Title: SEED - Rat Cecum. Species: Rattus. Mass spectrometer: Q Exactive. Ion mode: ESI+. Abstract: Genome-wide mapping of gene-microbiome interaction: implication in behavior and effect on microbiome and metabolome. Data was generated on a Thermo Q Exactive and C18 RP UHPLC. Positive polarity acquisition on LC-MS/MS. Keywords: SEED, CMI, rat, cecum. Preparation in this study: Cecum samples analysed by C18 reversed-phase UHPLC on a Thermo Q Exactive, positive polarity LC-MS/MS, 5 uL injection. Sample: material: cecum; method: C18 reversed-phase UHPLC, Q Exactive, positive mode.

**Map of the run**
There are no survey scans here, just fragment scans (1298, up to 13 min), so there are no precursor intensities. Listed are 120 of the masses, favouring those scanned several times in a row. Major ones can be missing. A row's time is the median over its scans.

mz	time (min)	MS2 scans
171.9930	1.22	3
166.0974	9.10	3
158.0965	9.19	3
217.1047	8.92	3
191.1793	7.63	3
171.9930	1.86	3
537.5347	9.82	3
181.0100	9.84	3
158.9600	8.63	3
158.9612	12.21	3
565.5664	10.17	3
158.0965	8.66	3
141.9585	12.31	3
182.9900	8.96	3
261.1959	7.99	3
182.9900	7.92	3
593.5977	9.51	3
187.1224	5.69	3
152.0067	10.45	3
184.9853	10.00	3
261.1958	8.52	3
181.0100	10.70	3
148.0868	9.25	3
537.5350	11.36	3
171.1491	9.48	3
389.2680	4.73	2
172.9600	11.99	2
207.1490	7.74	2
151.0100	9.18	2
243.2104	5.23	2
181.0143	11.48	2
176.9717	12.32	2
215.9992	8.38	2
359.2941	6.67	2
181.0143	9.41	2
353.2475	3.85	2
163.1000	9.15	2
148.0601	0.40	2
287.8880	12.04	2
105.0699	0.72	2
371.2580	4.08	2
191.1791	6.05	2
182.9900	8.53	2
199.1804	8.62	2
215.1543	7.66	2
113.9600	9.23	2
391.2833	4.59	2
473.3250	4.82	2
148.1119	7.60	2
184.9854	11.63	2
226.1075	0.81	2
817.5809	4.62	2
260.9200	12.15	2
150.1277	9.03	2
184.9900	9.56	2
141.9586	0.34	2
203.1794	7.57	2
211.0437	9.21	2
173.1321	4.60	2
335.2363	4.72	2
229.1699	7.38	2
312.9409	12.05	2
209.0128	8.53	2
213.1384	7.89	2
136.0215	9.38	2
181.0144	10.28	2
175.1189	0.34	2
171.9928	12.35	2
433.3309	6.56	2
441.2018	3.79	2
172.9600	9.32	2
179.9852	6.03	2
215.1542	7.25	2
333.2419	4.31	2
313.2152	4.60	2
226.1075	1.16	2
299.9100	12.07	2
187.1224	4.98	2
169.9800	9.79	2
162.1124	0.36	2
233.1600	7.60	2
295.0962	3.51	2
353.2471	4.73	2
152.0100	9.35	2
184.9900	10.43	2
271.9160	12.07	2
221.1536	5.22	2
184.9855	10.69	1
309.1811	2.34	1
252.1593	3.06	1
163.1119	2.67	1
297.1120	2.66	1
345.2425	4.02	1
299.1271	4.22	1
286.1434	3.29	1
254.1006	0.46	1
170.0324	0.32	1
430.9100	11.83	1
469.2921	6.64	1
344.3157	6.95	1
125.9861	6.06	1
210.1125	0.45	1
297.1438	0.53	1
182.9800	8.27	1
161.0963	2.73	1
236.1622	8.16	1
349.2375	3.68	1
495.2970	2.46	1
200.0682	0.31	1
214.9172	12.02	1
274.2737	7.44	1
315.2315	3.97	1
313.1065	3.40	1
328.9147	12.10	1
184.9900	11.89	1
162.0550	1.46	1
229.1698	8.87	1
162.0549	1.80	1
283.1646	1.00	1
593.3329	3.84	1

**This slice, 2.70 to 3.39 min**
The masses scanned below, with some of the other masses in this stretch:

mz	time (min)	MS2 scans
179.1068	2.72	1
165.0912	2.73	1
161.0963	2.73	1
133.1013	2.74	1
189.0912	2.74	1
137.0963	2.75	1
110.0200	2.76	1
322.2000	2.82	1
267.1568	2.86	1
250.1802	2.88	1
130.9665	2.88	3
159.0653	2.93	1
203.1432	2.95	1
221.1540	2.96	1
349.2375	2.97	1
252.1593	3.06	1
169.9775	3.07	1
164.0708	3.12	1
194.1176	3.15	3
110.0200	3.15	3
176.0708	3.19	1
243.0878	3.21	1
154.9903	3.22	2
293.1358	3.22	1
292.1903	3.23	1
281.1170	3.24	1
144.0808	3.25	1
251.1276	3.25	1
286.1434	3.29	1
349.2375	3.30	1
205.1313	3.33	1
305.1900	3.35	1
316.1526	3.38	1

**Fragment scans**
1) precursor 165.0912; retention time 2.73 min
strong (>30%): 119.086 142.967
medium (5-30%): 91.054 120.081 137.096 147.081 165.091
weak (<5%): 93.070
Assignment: Mass differences fit CO to 137.096, CH2O2 to 119.086. Small ions: 137.096 C9H13O+, 120.081 C8H10N+, 119.086 C9H11+, 91.054 C7H7+. Often a marker: 120.081 (phenylalanine immonium), 91.054 (benzyl or tropylium); isomers are possible.

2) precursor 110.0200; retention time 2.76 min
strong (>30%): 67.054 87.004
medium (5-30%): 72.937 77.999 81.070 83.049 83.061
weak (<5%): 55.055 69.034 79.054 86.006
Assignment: Reads as inorganic or metal-containing ion. This scan alone may not settle the call. Confidence 0.90.

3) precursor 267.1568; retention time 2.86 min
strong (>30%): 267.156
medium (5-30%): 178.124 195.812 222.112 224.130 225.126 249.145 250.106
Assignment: Best ion formula, uncertain: C13H24NaO4+.

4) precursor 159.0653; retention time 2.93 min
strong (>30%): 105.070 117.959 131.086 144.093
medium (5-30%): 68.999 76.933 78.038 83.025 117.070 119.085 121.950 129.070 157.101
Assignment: Reads as inorganic or metal-containing ion. This scan alone may not settle the call. Confidence 0.77.

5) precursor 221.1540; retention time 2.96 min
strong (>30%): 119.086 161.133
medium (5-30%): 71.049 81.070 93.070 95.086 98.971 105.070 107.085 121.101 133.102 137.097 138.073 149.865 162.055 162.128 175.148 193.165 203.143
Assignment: Ion formula C14H21O2+; adduct and structure open. This scan alone may not settle the call. Confidence 0.93.
Fragment ions: 71.049 C4H7O+ loss of C10H14O; 81.070 C6H9+ loss of C8H12O2; 93.070 C7H9+ loss of C7H12O2; 95.086 C7H11+ loss of C7H10O2; 105.070 C8H9+ loss of C6H12O2; 107.085 C8H11+ loss of C6H10O2; 119.086 C9H11+ loss of C5H10O2; 121.101 C9H13+ loss of C5H8O2; 133.102 C10H13+ loss of C4H8O2; 161.133 C12H17+ loss of C2H4O2; 175.148 C13H19+ loss of CH2O2; 203.143 C14H19O+ loss of H2O

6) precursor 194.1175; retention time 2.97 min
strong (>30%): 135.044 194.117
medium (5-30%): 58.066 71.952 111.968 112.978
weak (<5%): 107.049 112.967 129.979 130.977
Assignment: Ion C11H16NO2+, likely [M]+ of C11H16NO2; structure open. Confidence 0.81.
Fragment ions: 58.066 C3H8N+ loss of C8H8O2; 107.049 C7H7O+ loss of C4H9NO; 135.044 C8H7O2+ loss of C3H9N; 194.117 precursor
Structure candidates for C11H16NO2 [M]+, most likely first: 0.48 (4-carboxyphenyl)methyl-trimethylazanium, C[N+](C)(C)Cc1ccc(C(=O)O)cc1; 0.03 (3-carboxyphenyl)methyl-trimethylazanium, C[N+](C)(C)Cc1cccc(C(=O)O)c1; 0.49 none of these

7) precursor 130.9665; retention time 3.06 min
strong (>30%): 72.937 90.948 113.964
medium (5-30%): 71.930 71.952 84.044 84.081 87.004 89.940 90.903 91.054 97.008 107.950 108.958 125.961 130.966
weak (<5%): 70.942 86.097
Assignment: Reads as inorganic or metal-containing ion. Confidence 0.80.

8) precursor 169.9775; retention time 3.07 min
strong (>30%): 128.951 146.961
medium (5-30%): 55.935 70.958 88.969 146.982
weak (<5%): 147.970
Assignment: Reads as inorganic or metal-containing ion. Confidence 0.80.

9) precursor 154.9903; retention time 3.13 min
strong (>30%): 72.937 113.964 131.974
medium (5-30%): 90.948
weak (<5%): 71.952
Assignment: Reads as inorganic or metal-containing ion. Confidence 0.80.

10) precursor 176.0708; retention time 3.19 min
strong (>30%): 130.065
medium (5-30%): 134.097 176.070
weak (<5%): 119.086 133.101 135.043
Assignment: Ion C10H10NO2+, likely [M+H]+ of C10H9NO2; structure open. This scan alone may not settle the call. Confidence 0.88.
Fragment ions: 130.065 C9H8N+ loss of CH2O2; 135.043 C8H7O2+ loss of C2H3N; 176.070 precursor
Structure candidates for C10H9NO2 [M+H]+, most likely first: 0.26 Indole-3-acetic acid, O=C(O)Cc1c[nH]c2ccccc12; 0.03 2-(1H-cyclopenta[b]pyridin-7-yl)acetic acid, O=C(O)Cc1ccc2ccc[nH]c1-2; 0.71 none of these

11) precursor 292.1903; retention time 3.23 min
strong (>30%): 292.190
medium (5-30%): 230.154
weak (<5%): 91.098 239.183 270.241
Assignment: Ion C17H26NO3+, likely [M+H]+ of C17H25NO3; structure open. Confidence 0.90.
Fragment ions: 230.154 C15H20NO+ loss of C2H6O2; 292.190 precursor

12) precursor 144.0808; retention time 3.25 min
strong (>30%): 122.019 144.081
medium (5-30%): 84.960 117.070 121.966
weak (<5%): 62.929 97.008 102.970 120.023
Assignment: Ion formula C10H10N+; adduct and structure open. Possibly formed in the source.

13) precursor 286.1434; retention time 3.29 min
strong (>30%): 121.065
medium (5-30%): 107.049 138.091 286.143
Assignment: Likely 3-(4-hydroxyphenyl)-N-[2-(4-hydroxyphenyl)ethyl]propanamide, O=C(CCc1ccc(O)cc1)NCCc1ccc(O)cc1 (C17H19NO3, [M+H]+). Confidence 0.72. Class: Phenols.
Fragment ions: 107.049 C7H7O+ hydroxybenzyl; 121.065 C8H9O+ (piece *CCc1ccc(O)cc1); 138.091 C8H12NO+ (piece *NCCc1ccc(O)cc1); 286.143 precursor
Structure candidates for C17H19NO3 [M+H]+, most likely first: 0.72 3-(4-hydroxyphenyl)-N-[2-(4-hydroxyphenyl)ethyl]propanamide, O=C(CCc1ccc(O)cc1)NCCc1ccc(O)cc1; 0.28 none of these

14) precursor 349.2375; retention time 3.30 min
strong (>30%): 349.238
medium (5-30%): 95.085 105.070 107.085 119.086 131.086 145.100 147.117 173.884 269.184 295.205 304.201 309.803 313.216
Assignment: Tentatively CC(=O)C1(O)CCC2C3CCC4CC(O)CCC4(C)C3C(=O)CC21C or a related isomer (C21H32O4, [M+H]+). Confidence 0.50. Class: Steroids and steroid derivatives.
Fragment ions: 95.085 C7H11+; 105.070 C8H9+; 107.085 C8H11+; 119.086 C9H11+; 131.086 C10H11+; 145.100 C11H13+; 147.117 C11H15+; 295.205 C21H27O+ loss of 3 H2O; 313.216 C21H29O2+ loss of 2 H2O; 349.238 precursor

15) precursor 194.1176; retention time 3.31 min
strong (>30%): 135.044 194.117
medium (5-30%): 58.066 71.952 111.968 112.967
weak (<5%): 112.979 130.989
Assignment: Ion C11H16NO2+, likely [M]+ of C11H16NO2; structure open. Confidence 0.81.
Fragment ions: 58.066 C3H8N+ loss of C8H8O2; 135.044 C8H7O2+ loss of C3H9N; 194.117 precursor
Structure candidates for C11H16NO2 [M]+, most likely first: 0.48 (4-carboxyphenyl)methyl-trimethylazanium, C[N+](C)(C)Cc1ccc(C(=O)O)cc1; 0.03 (3-carboxyphenyl)methyl-trimethylazanium, C[N+](C)(C)Cc1cccc(C(=O)O)c1; 0.49 none of these

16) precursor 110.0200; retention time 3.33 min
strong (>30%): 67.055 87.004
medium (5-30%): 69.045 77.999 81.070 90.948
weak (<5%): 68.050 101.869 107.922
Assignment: Reads as inorganic or metal-containing ion. This scan alone may not settle the call. Confidence 0.90.

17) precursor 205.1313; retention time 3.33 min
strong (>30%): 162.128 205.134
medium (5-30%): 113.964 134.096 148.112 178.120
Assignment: Best ion formula, uncertain: C10H18N2NaO+. This scan alone may not settle the call.

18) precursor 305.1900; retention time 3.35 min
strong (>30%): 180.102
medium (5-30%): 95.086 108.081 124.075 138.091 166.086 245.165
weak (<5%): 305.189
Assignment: Small ions: 95.086 C7H11+.

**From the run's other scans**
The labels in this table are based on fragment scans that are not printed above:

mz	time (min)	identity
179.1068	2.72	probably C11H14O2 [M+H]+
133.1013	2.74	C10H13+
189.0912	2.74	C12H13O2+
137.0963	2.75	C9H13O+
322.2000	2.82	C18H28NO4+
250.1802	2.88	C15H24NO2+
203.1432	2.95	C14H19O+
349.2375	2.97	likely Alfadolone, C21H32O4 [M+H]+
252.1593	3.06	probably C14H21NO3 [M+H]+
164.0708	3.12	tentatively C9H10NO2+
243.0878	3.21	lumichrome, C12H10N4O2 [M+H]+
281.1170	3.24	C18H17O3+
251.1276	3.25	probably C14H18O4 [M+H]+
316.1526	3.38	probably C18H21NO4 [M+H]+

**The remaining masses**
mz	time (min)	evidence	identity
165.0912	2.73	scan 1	unknown
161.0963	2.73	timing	probably [M+H-H2O]+ of the molecule that gives 179.1068 (C11H14O2)
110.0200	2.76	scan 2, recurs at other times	probably an inorganic or metal-containing ion (perhaps background, or a peak's tail)
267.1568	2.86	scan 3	tentatively C13H24NaO4+
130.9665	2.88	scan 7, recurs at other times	probably an inorganic or metal-containing ion (perhaps background, or a peak's tail)
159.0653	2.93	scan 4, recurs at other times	probably an inorganic or metal-containing ion (perhaps background, or a peak's tail)
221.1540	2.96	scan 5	probably C14H21O2+
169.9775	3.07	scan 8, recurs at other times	probably an inorganic or metal-containing ion (perhaps background, or a peak's tail)
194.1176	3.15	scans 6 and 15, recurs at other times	probably C11H16NO2 [M]+ (perhaps background, or a peak's tail)
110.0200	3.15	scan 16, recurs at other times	probably an inorganic or metal-containing ion (perhaps background, or a peak's tail)
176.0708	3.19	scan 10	probably C10H9NO2 [M+H]+
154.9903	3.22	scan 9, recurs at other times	probably an inorganic or metal-containing ion (perhaps background, or a peak's tail)
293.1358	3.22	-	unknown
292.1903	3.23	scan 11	probably C17H25NO3 [M+H]+
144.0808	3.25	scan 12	probably C10H10N+
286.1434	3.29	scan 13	likely 3-(4-hydroxyphenyl)-N-[2-(4-hydroxyphenyl)ethyl]propanamide, C17H19NO3 [M+H]+
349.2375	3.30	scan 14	tentatively CC(=O)C1(O)CCC2C3CCC4CC(O)CCC4(C)C3C(=O)CC21C or an isomer, C21H32O4 [M+H]+
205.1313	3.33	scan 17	tentatively C10H18N2NaO+
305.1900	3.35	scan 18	unknown

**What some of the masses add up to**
- At 2.72 min, 2 masses probably come from one molecule, C11H14O2: 179.1068 [M+H]+ and 161.0963 [M+H-H2O]+.